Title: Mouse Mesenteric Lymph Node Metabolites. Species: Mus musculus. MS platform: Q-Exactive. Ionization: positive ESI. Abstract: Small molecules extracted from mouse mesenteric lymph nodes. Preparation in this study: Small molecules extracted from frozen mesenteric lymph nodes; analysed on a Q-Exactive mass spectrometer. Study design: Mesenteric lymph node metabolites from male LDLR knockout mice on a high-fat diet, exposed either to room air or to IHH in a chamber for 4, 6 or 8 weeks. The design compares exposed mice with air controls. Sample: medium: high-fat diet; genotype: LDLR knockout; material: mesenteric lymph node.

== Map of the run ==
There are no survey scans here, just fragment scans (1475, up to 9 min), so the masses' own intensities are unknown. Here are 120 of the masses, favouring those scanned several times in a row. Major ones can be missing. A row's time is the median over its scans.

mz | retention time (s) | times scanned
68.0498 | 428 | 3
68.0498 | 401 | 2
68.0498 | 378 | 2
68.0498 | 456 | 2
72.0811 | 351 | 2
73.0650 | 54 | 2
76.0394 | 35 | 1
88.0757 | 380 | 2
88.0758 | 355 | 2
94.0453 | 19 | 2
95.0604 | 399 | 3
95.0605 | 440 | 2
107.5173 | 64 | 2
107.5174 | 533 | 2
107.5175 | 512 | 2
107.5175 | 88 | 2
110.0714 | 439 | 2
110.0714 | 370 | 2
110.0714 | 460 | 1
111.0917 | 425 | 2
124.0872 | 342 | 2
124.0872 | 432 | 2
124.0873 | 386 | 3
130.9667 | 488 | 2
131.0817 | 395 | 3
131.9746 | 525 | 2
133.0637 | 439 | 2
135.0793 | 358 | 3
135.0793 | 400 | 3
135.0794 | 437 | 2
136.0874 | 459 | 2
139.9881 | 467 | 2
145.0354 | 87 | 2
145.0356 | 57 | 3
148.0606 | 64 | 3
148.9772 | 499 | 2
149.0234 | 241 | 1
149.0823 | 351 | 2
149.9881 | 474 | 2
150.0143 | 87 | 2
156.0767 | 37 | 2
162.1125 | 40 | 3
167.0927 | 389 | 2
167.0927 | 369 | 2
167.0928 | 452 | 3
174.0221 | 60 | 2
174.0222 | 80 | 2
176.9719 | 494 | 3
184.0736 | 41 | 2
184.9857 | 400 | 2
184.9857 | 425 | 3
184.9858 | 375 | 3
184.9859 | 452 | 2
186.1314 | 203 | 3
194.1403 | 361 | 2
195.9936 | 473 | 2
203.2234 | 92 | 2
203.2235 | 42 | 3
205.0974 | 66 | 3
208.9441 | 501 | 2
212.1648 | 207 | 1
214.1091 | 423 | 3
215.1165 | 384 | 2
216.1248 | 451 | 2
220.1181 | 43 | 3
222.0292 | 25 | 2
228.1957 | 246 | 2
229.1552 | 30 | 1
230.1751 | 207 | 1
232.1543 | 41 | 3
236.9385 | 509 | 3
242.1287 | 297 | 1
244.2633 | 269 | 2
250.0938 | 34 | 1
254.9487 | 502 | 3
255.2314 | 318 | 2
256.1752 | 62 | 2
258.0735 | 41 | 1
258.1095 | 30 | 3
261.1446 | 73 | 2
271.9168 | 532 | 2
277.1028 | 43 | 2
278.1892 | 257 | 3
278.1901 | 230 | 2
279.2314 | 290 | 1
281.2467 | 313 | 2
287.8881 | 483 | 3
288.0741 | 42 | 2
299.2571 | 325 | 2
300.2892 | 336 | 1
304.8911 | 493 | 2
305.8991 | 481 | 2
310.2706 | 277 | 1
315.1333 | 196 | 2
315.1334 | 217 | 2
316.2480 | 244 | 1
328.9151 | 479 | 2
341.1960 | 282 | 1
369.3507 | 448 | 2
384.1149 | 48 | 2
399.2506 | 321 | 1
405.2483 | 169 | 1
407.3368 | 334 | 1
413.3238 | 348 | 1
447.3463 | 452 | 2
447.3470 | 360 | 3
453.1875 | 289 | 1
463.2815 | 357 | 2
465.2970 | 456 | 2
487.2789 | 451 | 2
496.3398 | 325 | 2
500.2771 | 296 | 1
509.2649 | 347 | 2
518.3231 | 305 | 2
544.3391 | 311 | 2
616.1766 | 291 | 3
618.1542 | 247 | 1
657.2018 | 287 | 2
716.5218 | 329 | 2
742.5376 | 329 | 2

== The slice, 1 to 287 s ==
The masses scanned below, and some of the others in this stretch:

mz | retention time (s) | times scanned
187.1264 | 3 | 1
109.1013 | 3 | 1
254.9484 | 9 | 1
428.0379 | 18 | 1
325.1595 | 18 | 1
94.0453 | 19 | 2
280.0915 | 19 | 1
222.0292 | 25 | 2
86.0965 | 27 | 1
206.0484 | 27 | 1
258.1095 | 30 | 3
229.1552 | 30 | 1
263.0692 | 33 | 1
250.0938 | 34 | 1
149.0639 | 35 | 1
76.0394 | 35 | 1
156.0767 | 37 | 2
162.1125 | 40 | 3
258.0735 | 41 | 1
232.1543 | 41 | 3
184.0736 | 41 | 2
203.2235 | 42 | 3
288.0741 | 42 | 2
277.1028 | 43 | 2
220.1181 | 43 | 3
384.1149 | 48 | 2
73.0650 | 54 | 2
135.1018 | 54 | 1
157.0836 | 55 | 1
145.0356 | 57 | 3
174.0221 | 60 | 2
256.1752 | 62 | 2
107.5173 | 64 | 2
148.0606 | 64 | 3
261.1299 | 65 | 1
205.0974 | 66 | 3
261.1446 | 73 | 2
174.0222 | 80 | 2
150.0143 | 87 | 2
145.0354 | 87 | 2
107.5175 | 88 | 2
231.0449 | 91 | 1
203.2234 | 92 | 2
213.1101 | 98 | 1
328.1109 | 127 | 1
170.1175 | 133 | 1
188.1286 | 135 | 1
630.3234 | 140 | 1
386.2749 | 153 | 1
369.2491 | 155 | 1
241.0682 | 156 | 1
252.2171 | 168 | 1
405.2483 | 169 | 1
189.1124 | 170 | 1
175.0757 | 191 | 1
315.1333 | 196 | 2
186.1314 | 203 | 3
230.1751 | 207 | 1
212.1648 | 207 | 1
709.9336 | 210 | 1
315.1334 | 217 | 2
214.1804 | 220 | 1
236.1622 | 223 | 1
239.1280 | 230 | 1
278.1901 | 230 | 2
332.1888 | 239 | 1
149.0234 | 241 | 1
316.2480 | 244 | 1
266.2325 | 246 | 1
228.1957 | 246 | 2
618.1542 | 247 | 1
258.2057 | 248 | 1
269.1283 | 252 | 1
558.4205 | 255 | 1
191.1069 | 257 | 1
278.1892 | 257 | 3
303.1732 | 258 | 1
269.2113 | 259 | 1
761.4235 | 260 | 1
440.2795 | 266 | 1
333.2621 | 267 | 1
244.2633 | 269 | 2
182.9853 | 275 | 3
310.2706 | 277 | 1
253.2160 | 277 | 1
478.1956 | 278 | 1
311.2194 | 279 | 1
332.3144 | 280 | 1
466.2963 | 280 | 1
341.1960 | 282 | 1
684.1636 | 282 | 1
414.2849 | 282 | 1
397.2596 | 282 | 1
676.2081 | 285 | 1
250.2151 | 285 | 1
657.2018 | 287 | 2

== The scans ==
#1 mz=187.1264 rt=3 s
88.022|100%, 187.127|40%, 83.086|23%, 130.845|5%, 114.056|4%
C9H19N2S+; most likely C9H18N2S as [M+H]+. No structure assigned. (p = 0.92).
Candidates for C9H18N2S [M+H]+, with the chance of each: 23% 3-cyclohexyl-1,1-dimethylthiourea, CN(C)C(=S)NC1CCCCC1; 5% 3-butyl-2,3,6,7-tetrahydro-1,4-thiazepin-5-amine, CCCCC1CSCCC(N)=N1; 72% other
Peak formulas, by exact mass: 187.127 = precursor; 88.022 = C3H6NS+ (loss of C6H13N); 83.086 = C6H11+

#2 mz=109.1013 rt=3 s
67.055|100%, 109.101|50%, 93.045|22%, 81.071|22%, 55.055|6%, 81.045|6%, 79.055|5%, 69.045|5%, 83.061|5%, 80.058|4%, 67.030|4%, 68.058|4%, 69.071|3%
Ion formula C8H13+; adduct and structure open. (p = 1.00).
Peak formulas, by exact mass: 109.101 = precursor; 81.071 = C6H9+ (loss of C2H4); 79.055 = C6H7+ (loss of C2H6); 67.055 = C5H7+ (loss of C3H6); 55.055 = C4H7+ (loss of C4H6)

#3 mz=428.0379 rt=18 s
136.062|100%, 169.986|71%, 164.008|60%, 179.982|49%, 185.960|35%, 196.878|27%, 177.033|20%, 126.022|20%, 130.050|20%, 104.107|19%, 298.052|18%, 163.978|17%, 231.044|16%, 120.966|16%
Best ion formula, uncertain: C10H16N5O10P2+. (p = 0.52).
Peak formulas, by exact mass: 136.062 = C5H6N5+; 130.050 = C5H8NO3+

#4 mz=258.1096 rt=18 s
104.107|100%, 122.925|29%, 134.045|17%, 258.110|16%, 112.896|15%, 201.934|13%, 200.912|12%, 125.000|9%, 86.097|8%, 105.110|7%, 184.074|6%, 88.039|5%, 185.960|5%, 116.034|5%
Ion formula C8H21NO6P+; adduct and structure open. (p = 1.00). Class: Glycerophospholipids.
Peak formulas, by exact mass: 258.110 = precursor; 184.074 = C5H15NO4P+ (loss of C3H6O2); 125.000 = C2H6O4P+; 116.034 = C4H6NO3+; 104.107 = C5H14NO+; 88.039 = C3H6NO2+; 86.097 = C5H12N+

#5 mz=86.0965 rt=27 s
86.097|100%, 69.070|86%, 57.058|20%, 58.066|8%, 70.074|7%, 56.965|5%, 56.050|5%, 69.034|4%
Ion formula C5H12N+; adduct and structure open. (p = 1.00).
Peak formulas, by exact mass: 86.097 = precursor; 69.070 = C5H9+ (loss of NH3); 58.066 = C3H8N+ (loss of C2H4); 56.050 = C3H6N+ (loss of C2H6)

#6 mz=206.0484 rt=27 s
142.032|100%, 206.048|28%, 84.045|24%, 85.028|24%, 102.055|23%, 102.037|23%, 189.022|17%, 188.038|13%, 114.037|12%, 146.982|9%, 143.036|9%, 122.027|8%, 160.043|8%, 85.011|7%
Best ion formula, uncertain: C7H12NO4S+. (p = 0.69).
Candidates for C7H11NO4S [M+H]+, with the chance of each: 15% O=C(O)CCC1NC(C(=O)O)CS1 (in silico); 85% other
Peak formulas, by exact mass: 206.048 = precursor; 189.022 = C7H9O4S+ (loss of NH3); 188.038 = C7H10NO3S+ (loss of H2O); 160.043 = C6H10NO2S+ (loss of CH2O2); 142.032 = C6H8NOS+ (loss of CH2O2 + H2O); 122.027 = C3H8NO2S+ (loss of C4H4O2); 114.037 = C5H8NS+ (loss of C2H4O4); 102.055 = C4H8NO2+; 102.037 = C4H8NS+; 85.028 = C4H5O2+; 85.011 = C4H5S+; 84.045 = C4H6NO+

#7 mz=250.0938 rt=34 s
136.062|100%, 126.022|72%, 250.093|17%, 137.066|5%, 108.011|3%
Ion formula C10H12N5O3+; adduct and structure open. (p = 1.00).
Peak formulas, by exact mass: 250.093 = precursor; 136.062 = C5H6N5+

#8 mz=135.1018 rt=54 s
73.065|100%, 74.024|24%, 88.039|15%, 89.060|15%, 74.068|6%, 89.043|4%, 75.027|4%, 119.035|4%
[M+H]+ of C6H14O3, probably 2-(2-Ethoxyethoxy)ethanol, CCOCCOCCO. (p = 0.81). Class: Organooxygen compounds.
Candidates for C6H14O3 [M+H]+, with the chance of each: 81% 2-(2-Ethoxyethoxy)ethanol, CCOCCOCCO; 19% other
Peak formulas, by exact mass: 89.060 = C4H9O2+ (loss of C2H6O); 73.065 = C4H9O+ (piece *CCOCC)

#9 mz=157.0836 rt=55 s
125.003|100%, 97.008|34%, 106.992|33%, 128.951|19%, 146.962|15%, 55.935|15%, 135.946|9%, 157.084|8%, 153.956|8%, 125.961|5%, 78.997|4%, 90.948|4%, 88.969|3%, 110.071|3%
Elutes with scan 8, and the two masses fit one molecule, C6H14O3, as [M+H]+ there and [M+Na]+ here. So this ion is probably C6H14NaO3+.

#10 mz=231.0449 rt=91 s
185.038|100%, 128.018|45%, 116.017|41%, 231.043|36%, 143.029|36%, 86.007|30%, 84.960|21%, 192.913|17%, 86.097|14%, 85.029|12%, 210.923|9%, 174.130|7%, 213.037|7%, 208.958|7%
By mass alone: 85.029 C4H5O2+.

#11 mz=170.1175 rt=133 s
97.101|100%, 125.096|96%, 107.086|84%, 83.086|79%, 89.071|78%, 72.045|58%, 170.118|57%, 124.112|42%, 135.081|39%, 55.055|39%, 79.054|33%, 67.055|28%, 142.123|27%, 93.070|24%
Ion formula C9H16NO2+; adduct and structure open. (p = 1.00).
Peak formulas, by exact mass: 170.118 = precursor; 142.123 = C8H16NO+ (loss of CO); 135.081 = C9H11O+ (loss of H2O + NH3); 125.096 = C8H13O+ (loss of CH3NO); 124.112 = C8H14N+ (loss of CH2O2); 107.086 = C8H11+ (loss of CH5NO2); 97.101 = C7H13+ (loss of C2H3NO2); 93.070 = C7H9+ (loss of C2H7NO2); 83.086 = C6H11+ (loss of C3H5NO2); 79.054 = C6H7+ (loss of C3H9NO2); 72.045 = C3H6NO+ (loss of C6H10O); 67.055 = C5H7+; 55.055 = C4H7+

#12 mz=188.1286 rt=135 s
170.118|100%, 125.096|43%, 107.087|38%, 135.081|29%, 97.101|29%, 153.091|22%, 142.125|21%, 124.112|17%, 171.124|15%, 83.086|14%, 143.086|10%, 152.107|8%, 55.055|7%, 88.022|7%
Tentatively 9-amino-9-oxononanoic acid, NC(=O)CCCCCCCC(=O)O (C9H17NO3, [M+H]+). (p = 0.51). Class: Fatty Acyls.
Candidates for C9H17NO3 [M+H]+, with the chance of each: 51% 9-amino-9-oxononanoic acid, NC(=O)CCCCCCCC(=O)O; 7% 8-amino-7-oxononanoic acid, CC(N)C(=O)CCCCCC(=O)O; 5% 8-amino-2-methyl-8-oxooctanoic acid, CC(CCCCCC(N)=O)C(=O)O; 37% other
Peak formulas, by exact mass: 170.118 = C9H16NO2+ (loss of H2O); 153.091 = C9H13O2+ (loss of H2O + NH3); 152.107 = C9H14NO+ (loss of 2 H2O); 135.081 = C9H11O+ (loss of 2 H2O + NH3); 125.096 = C8H13O+ (loss of CH5NO2); 124.112 = C8H14N+ (loss of CH2O2 + H2O); 97.101 = C7H13+ (loss of C2H5NO3); 83.086 = C6H11+; 55.055 = C4H7+

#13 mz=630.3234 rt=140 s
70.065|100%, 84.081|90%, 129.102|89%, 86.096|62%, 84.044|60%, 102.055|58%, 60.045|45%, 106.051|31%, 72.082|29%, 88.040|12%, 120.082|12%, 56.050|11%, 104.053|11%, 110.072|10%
By mass alone: 120.082 C8H10N+, 102.055 C4H8NO2+, 88.040 C3H6NO2+, 86.096 C5H12N+, 84.081 C5H10N+, 84.044 C4H6NO+, 72.082 C4H10N+, 70.065 C4H8N+, 60.045 C2H6NO+, 56.050 C3H6N+. Commonly read as 86.096 (leucine or isoleucine immonium), 84.081 (lysine or pipecolate immonium), 84.044 (glutamate or glutamine fragment), though other structures fit.

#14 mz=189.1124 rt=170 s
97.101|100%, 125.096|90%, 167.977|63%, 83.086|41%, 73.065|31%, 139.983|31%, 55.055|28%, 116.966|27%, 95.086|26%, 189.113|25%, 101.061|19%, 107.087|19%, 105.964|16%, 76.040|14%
Ion formula C9H17O4+; adduct and structure open. (p = 1.00). Class: Fatty Acyls.
Peak formulas, by exact mass: 189.113 = precursor; 125.096 = C8H13O+ (loss of CH2O2 + H2O); 101.061 = C5H9O2+ (loss of C4H8O2); 97.101 = C7H13+ (loss of C2H4O4); 95.086 = C7H11+ (loss of C2H6O4); 83.086 = C6H11+; 73.065 = C4H9O+; 55.055 = C4H7+

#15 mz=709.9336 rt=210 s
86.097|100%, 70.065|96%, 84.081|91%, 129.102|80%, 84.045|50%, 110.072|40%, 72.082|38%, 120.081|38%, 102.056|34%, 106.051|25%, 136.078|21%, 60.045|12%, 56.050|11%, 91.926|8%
By mass alone: 120.081 C8H10N+, 106.051 C3H8NO3+, 102.056 C4H8NO2+, 86.097 C5H12N+, 84.081 C5H10N+, 84.045 C4H6NO+, 72.082 C4H10N+, 70.065 C4H8N+, 60.045 C2H6NO+, 56.050 C3H6N+. Commonly read as 120.081 (phenylalanine immonium), 86.097 (leucine or isoleucine immonium), 84.081 (lysine or pipecolate immonium), though other structures fit.

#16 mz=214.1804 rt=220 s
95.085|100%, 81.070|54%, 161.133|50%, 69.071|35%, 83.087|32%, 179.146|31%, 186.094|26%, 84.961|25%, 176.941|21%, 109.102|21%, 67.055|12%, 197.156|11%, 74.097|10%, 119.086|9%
Ion formula C12H24NO2+; adduct and structure open. (p = 1.00).
Peak formulas, by exact mass: 161.133 = C12H17+ (loss of 2 H2O + NH3); 119.086 = C9H11+; 109.102 = C8H13+; 95.085 = C7H11+; 83.087 = C6H11+; 81.070 = C6H9+; 74.097 = C4H12N+; 69.071 = C5H9+; 67.055 = C5H7+

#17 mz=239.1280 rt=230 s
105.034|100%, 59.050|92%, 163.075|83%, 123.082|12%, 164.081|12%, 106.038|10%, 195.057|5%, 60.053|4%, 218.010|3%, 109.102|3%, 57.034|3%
C13H19O4+; most likely C13H18O4 as [M+H]+. No structure assigned. (p = 0.96).
Candidates for C13H18O4 [M+H]+, with the chance of each: 14% 2-[2-(2-methoxyethoxy)ethoxy]-1-phenylethanone, COCCOCCOCC(=O)c1ccccc1; 9% 1-(2-hydroxypropoxy)propan-2-yl benzoate, CC(O)COCC(C)OC(=O)c1ccccc1; 77% other
Peak formulas, by exact mass: 163.075 = C10H11O2+ (loss of C3H8O2); 105.034 = C7H5O+; 59.050 = C3H7O+

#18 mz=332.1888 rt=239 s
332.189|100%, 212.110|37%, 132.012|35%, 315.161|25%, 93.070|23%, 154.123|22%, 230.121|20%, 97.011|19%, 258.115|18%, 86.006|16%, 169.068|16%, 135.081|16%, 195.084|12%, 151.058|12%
C16H30NO4S+; most likely C16H29NO4S as [M+H]+. No structure assigned. (p = 0.83). Class: Carboxylic acids and derivatives.
Candidates for C16H29NO4S [M+H]+, with the chance of each: 15% CCCCOC(=O)CCCCCCCC1NC(C(=O)O)CS1 (in silico); 85% other
Peak formulas, by exact mass: 332.189 = precursor; 315.161 = C16H27O4S+ (loss of NH3); 258.115 = C12H20NO3S+ (loss of C4H10O); 230.121 = C11H20NO2S+; 212.110 = C11H18NOS+; 169.068 = C9H13OS+; 154.123 = C9H16NO+; 151.058 = C9H11S+; 135.081 = C9H11O+; 132.012 = C4H6NO2S+; 97.011 = C5H5S+; 93.070 = C7H9+; 86.006 = C3H4NS+

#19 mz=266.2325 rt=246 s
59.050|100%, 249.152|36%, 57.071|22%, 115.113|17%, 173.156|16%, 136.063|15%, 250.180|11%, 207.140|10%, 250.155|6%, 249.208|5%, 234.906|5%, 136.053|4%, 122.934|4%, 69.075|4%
Ion formula C13H32NO4+; adduct and structure open. Another ion of the same compound would help confirm this. (p = 0.97).
Peak formulas, by exact mass: 249.208 = C13H29O4+ (loss of NH3); 115.113 = C7H15O+; 59.050 = C3H7O+; 57.071 = C4H9+

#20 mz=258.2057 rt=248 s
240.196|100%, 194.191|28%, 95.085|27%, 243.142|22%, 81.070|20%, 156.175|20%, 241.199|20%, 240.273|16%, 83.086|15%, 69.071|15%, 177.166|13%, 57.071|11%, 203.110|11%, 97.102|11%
C14H28NO3+; most likely C14H27NO3 as [M+H]+. No structure assigned. (p = 0.92).
Candidates for C14H27NO3 [M+H]+, with the chance of each: 16% 14-amino-14-oxotetradecanoic acid, NC(=O)CCCCCCCCCCCCC(=O)O (in silico); 84% other
Peak formulas, by exact mass: 240.196 = C14H26NO2+ (loss of H2O); 194.191 = C13H24N+ (loss of CH2O2 + H2O); 156.175 = C10H22N+; 97.102 = C7H13+; 95.085 = C7H11+; 83.086 = C6H11+; 81.070 = C6H9+; 69.071 = C5H9+; 57.071 = C4H9+

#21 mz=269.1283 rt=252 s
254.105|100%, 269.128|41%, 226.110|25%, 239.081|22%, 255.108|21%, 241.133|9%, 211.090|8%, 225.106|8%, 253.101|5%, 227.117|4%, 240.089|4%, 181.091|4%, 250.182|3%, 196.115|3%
C16H17N2O2+; most likely C16H16N2O2 as [M+H]+. No structure assigned. (p = 0.93).
Candidates for C16H16N2O2 [M+H]+, with the chance of each: 16% C=C1C=C(C)c2cc3c(C)cc(O)nc3c(O)c2N1C; 8% CC1=CC(C)N2C(=O)C3=C4C(C)=CC(C)N4C(=O)C3=C12; 8% CC1=C(C)CC2=C(C1)C(=O)c1nc(C)c(C)nc1C2=O; 3% CC1(C)C(=O)Nc2cc3c4c([nH]c3cc21)C(=O)CCC4 (in silico); 65% other
Peak formulas, by exact mass: 269.128 = precursor; 254.105 = C15H14N2O2+•; 241.133 = C15H17N2O+ (loss of CO); 239.081 = C14H11N2O2+ (loss of C2H6); 227.117 = C14H15N2O+ (loss of C2H2O); 226.110 = C14H14N2O+•

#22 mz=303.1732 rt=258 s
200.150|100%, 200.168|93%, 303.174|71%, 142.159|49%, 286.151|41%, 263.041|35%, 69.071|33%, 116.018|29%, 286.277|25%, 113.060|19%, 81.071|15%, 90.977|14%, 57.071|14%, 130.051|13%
Ion formula C14H27N2O3S+; adduct and structure open.

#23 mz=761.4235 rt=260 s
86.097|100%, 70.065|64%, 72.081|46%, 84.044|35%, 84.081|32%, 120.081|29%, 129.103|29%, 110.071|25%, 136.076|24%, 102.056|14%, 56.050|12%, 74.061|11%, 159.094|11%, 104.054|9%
By mass alone: 136.076 C8H10NO+, 129.103 C6H13N2O+, 120.081 C8H10N+, 102.056 C4H8NO2+, 86.097 C5H12N+, 84.081 C5H10N+, 84.044 C4H6NO+, 74.061 C3H8NO+, 72.081 C4H10N+, 70.065 C4H8N+, 56.050 C3H6N+. Commonly read as 136.076 (tyrosine immonium), 120.081 (phenylalanine immonium), 86.097 (leucine or isoleucine immonium), though other structures fit.

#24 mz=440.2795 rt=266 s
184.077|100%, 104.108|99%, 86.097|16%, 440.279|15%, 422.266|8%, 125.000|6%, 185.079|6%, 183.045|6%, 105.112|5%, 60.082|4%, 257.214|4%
Lipid LPC 12:0 (C20H42NO7P, [M+H]+), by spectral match. (lysophosphatidylcholine).
Peak formulas, by exact mass: 440.279 = precursor; 184.077 = C12H10NO+; 125.000 = C2H6O4P+; 86.097 = C5H12N+

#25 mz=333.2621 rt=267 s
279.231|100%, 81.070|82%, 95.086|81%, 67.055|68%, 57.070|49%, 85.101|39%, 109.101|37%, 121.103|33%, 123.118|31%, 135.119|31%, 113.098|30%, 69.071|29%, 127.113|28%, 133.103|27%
C18H37O5+; most likely C18H36O5 as [M+H]+. No structure assigned. (p = 0.96). Class: Fatty Acyls.
Candidates for C18H36O5 [M+H]+, with the chance of each: 5% CCCCCC(O)C(O)CC(O)CCCCCCCCC(=O)O (in silico); 4% 9,10,13-trihydroxystearic acid, CCCCCC(O)CCC(O)C(O)CCCCCCCC(=O)O; 3% 9,12,13-trihydroxyoctadecanoic acid, CCCCCC(O)C(O)CCC(O)CCCCCCCC(=O)O (in silico); 88% other
Peak formulas, by exact mass: 279.231 = C18H31O2+ (loss of 3 H2O); 109.101 = C8H13+; 95.086 = C7H11+; 85.101 = C6H13+; 81.070 = C6H9+; 69.071 = C5H9+; 67.055 = C5H7+; 57.070 = C4H9+

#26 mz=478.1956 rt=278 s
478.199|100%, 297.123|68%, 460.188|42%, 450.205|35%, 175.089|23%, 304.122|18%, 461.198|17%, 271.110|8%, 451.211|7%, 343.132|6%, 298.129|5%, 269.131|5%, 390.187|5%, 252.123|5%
Ion formula C26H28N3O6+; adduct and structure open. (p = 0.91).
Peak formulas, by exact mass: 478.199 = precursor; 460.188 = C26H26N3O5+ (loss of H2O); 450.205 = C25H28N3O5+ (loss of CO); 343.132 = C23H19O3+; 304.122 = C19H16N2O2+•; 297.123 = C17H17N2O3+; 271.110 = C18H13N3+•; 269.131 = C21H17+; 252.123 = C13H18NO4+

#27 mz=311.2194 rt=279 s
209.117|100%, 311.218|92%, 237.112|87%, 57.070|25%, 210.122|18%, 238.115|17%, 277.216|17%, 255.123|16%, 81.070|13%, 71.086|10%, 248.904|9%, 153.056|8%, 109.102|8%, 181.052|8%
By mass alone: 109.102 C8H13+, 81.070 C6H9+, 71.086 C5H11+, 57.070 C4H9+.

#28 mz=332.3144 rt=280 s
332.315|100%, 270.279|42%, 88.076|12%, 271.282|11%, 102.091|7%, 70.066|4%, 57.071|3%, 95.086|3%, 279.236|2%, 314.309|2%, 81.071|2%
Ion formula C19H42NO3+; adduct and structure open. (p = 0.97).
Peak formulas, by exact mass: 332.315 = precursor; 270.279 = C17H36NO+ (loss of C2H6O2); 95.086 = C7H11+; 81.071 = C6H9+; 57.071 = C4H9+

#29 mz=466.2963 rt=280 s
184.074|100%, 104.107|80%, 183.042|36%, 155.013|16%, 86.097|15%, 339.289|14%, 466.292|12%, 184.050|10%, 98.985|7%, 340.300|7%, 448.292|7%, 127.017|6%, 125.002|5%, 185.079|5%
Best ion formula, uncertain: C22H45NO7P+. A better scan would help confirm this. (p = 0.68).
Peak formulas, by exact mass: 466.292 = precursor; 339.289 = C21H39O3+; 184.074 = C5H15NO4P+; 183.042 = C5H12O5P+; 104.107 = C5H14NO+; 98.985 = H4O4P+; 86.097 = C5H12N+

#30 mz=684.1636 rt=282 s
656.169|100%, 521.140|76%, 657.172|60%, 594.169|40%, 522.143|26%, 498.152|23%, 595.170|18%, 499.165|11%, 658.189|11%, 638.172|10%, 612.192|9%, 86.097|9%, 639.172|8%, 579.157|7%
Neutral losses: CO to 656.169. By mass alone: 86.097 C5H12N+.

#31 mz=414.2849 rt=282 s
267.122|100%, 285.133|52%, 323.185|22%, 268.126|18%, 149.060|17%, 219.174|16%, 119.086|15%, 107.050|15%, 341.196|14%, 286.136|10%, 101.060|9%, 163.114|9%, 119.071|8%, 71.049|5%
Ion formula C22H40NO6+; adduct and structure open. Much of the strong signal is not assigned to this ion.

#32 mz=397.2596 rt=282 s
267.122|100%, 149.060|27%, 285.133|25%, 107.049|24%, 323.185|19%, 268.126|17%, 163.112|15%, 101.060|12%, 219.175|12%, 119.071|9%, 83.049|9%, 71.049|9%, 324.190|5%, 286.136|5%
[M+H]+ of C22H36O6, probably CC(C)(C)c1cc(CCC(=O)OCC(CO)(CO)CO)cc(C(C)(C)C)c1O. (p = 0.71). Class: Fatty Acyls.
Candidates for C22H36O6 [M+H]+, with the chance of each: 71% CC(C)(C)c1cc(CCC(=O)OCC(CO)(CO)CO)cc(C(C)(C)C)c1O; 3% CC(C)(C)c1cc(CCC(=O)C(O)C(CO)(CO)CO)cc(C(C)(C)C)c1O; 26% other
Peak formulas, by exact mass: 323.185 = C18H27O5+ (loss of C4H10O); 285.133 = C14H21O6+; 267.122 = C14H19O5+; 219.175 = C15H23O+ (piece *Cc1cc(C(C)(C)C)c(O)c(C(C)(C)C)c1); 163.112 = C11H15O+; 149.060 = C9H9O2+; 119.071 = C5H11O3+ (piece *CC(CO)(CO)CO); 107.049 = C7H7O+ hydroxybenzyl; 101.060 = C5H9O2+; 83.049 = C5H7O+; 71.049 = C4H7O+

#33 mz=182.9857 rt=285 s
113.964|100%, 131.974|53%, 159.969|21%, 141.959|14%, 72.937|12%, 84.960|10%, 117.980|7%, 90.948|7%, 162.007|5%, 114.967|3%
Likely inorganic or metal-containing ion. (p = 0.80)

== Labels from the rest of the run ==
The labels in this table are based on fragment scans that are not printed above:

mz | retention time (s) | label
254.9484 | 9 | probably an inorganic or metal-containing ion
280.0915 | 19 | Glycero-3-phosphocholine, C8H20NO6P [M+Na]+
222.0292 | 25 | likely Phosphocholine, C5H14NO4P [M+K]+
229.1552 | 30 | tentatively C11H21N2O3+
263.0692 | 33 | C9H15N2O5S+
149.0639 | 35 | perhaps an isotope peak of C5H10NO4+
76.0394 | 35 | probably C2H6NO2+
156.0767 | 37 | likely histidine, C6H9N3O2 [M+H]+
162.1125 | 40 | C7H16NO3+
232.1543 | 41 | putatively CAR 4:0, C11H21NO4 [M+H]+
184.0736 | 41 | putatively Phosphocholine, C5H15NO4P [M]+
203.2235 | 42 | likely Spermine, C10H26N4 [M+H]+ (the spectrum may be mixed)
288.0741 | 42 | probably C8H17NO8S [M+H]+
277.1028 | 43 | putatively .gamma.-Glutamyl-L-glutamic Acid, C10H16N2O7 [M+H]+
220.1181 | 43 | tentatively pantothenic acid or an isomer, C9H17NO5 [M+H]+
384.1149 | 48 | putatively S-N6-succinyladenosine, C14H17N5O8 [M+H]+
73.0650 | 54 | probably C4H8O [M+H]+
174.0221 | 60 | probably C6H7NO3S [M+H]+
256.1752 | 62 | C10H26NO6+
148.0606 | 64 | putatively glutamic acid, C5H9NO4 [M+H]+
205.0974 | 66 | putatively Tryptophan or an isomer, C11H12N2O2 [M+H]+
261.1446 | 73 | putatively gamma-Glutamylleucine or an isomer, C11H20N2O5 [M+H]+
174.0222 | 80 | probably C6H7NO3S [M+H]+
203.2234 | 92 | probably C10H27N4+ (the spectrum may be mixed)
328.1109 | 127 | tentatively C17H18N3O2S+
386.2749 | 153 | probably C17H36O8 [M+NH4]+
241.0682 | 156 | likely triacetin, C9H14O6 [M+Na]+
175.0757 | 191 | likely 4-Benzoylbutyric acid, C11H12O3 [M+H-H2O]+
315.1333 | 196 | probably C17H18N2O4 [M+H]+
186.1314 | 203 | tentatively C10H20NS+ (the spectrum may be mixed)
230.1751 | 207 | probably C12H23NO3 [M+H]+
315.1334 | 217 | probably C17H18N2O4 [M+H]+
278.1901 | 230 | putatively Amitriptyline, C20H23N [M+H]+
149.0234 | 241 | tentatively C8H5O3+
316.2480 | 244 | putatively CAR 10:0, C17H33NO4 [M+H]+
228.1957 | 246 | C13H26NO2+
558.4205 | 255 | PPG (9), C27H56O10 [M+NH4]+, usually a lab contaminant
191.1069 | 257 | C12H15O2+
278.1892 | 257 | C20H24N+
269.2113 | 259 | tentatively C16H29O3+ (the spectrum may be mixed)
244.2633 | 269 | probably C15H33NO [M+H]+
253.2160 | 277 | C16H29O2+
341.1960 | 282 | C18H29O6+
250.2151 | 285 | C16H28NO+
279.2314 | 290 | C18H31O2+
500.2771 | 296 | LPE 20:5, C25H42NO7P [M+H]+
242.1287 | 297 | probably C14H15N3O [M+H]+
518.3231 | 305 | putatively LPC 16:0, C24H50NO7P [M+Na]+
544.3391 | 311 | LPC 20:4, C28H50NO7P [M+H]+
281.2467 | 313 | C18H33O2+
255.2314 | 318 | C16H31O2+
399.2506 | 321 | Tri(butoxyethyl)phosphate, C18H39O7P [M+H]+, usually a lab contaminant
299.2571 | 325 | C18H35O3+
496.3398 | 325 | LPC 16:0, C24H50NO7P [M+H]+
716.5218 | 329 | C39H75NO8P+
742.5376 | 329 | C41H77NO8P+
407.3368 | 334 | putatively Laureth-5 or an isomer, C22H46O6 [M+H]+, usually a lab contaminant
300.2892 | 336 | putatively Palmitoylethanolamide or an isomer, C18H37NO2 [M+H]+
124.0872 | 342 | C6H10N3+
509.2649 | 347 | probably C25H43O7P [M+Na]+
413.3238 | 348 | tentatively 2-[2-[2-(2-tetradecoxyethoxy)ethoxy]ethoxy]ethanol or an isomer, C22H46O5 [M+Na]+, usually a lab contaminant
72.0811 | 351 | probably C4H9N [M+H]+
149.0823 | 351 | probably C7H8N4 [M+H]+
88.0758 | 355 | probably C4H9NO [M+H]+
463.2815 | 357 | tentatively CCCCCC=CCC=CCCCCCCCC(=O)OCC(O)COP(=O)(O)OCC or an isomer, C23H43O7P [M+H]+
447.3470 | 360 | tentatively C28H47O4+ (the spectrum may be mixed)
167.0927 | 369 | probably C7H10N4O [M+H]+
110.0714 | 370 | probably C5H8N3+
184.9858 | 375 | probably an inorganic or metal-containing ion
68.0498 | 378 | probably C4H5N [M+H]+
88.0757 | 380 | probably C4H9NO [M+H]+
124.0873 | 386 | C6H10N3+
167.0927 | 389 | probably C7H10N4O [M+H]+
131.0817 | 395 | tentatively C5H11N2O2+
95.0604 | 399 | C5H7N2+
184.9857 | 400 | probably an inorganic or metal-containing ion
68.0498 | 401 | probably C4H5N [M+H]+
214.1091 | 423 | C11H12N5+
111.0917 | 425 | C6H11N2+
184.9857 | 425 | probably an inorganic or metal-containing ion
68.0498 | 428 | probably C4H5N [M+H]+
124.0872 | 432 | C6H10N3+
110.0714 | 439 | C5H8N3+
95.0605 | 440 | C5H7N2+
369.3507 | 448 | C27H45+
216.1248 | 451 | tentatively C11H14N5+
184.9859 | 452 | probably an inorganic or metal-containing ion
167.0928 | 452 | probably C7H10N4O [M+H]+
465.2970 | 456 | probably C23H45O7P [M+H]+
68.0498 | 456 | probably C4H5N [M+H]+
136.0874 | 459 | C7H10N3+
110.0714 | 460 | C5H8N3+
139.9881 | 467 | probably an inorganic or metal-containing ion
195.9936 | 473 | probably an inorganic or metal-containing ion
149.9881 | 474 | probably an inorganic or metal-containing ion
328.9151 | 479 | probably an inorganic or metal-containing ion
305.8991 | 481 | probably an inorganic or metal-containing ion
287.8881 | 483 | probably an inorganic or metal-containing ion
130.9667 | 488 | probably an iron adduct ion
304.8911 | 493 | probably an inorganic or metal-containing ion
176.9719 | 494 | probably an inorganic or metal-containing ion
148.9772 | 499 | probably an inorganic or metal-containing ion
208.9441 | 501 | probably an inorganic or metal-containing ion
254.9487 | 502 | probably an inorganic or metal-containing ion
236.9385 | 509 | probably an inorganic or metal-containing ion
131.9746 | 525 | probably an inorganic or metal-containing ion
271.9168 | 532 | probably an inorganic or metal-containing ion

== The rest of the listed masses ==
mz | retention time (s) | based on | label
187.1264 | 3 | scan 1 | probably C9H18N2S [M+H]+
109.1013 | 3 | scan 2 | C8H13+
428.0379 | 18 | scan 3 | tentatively C10H16N5O10P2+
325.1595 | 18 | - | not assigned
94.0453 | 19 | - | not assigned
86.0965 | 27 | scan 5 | C5H12N+
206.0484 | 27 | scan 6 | tentatively C7H12NO4S+
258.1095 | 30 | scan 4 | C8H21NO6P+
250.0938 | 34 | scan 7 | C10H12N5O3+
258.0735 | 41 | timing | probably [M+K]+ of the molecule that gives 220.1181 (tentatively pantothenic acid or an isomer)
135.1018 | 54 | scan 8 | likely 2-(2-Ethoxyethoxy)ethanol, C6H14O3 [M+H]+, usually a lab contaminant
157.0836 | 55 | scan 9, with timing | probably [M+Na]+ of the molecule that gives 135.1018 (likely 2-(2-Ethoxyethoxy)ethanol), usually a lab contaminant
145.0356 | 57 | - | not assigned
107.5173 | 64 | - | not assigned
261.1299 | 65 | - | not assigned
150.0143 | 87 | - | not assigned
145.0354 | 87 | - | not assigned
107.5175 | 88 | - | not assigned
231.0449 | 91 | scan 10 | not assigned
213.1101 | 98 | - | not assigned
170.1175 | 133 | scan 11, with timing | probably [M+H-H2O]+ of the molecule that gives 188.1286 (tentatively 9-amino-9-oxononanoic acid)
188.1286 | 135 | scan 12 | tentatively 9-amino-9-oxononanoic acid, C9H17NO3 [M+H]+
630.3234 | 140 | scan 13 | not assigned
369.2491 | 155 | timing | probably [M+H]+ of the molecule that gives 386.2749 (C17H36O8)
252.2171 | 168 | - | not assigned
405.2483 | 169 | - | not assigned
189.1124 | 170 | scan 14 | C9H17O4+
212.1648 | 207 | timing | probably [M+H-H2O]+ of the molecule that gives 230.1751 (C12H23NO3)
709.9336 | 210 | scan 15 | not assigned
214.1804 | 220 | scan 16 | C12H24NO2+
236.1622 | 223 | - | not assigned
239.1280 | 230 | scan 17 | probably C13H18O4 [M+H]+
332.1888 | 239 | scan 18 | probably C16H29NO4S [M+H]+
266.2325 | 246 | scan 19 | probably C13H32NO4+
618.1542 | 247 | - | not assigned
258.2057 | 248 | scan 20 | probably C14H27NO3 [M+H]+
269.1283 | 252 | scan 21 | probably C16H16N2O2 [M+H]+
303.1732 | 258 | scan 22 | probably C14H27N2O3S+
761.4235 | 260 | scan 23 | not assigned
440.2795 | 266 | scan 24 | putatively LPC 12:0, C20H42NO7P [M+H]+, often an added standard
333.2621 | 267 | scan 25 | probably C18H36O5 [M+H]+
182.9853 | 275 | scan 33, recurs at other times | probably an inorganic or metal-containing ion (perhaps background, or a peak's tail)
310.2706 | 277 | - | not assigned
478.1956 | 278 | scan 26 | C26H28N3O6+
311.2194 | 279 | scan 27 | not assigned
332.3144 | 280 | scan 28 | C19H42NO3+
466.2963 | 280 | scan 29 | tentatively C22H45NO7P+
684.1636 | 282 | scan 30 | not assigned
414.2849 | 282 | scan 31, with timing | probably [M+NH4]+ of the molecule that gives 397.2596 (C22H36O6), usually a lab contaminant
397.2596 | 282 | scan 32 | likely CC(C)(C)c1cc(CCC(=O)OCC(CO)(CO)CO)cc(C(C)(C)C)c1O, C22H36O6 [M+H]+, usually a lab contaminant
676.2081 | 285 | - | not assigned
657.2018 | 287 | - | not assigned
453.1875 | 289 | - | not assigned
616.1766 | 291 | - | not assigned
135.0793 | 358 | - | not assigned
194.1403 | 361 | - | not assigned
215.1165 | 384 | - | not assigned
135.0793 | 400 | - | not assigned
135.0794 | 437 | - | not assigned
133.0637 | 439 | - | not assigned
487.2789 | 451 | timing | probably [M+Na]+ of the molecule that gives 465.2970 (C23H45O7P)
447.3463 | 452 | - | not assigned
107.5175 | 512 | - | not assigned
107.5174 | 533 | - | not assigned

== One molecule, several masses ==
- At 43 s, 2 masses probably come from one molecule, tentatively pantothenic acid or an isomer (C9H17NO5): 220.1181 [M+H]+ and 258.0735 [M+K]+.
- At 54 s, 2 masses probably come from one molecule, likely 2-(2-Ethoxyethoxy)ethanol (C6H14O3), usually a lab contaminant: 135.1018 [M+H]+ and 157.0836 [M+Na]+.
- At 135 s, 2 masses probably come from one molecule, tentatively 9-amino-9-oxononanoic acid (C9H17NO3): 188.1286 [M+H]+ and 170.1175 [M+H-H2O]+.
- At 153 s, 2 masses probably come from one molecule, C17H36O8: 386.2749 [M+NH4]+ and 369.2491 [M+H]+.
- At 207 s, 2 masses probably come from one molecule, C12H23NO3: 230.1751 [M+H]+ and 212.1648 [M+H-H2O]+.
- At 282 s, 2 masses probably come from one molecule, likely CC(C)(C)c1cc(CCC(=O)OCC(CO)(CO)CO)cc(C(C)(C)C)c1O (C22H36O6), usually a lab contaminant: 397.2596 [M+H]+ and 414.2849 [M+NH4]+.
- At 456 s, 2 masses probably come from one molecule, C23H45O7P: 465.2970 [M+H]+ and 487.2789 [M+Na]+.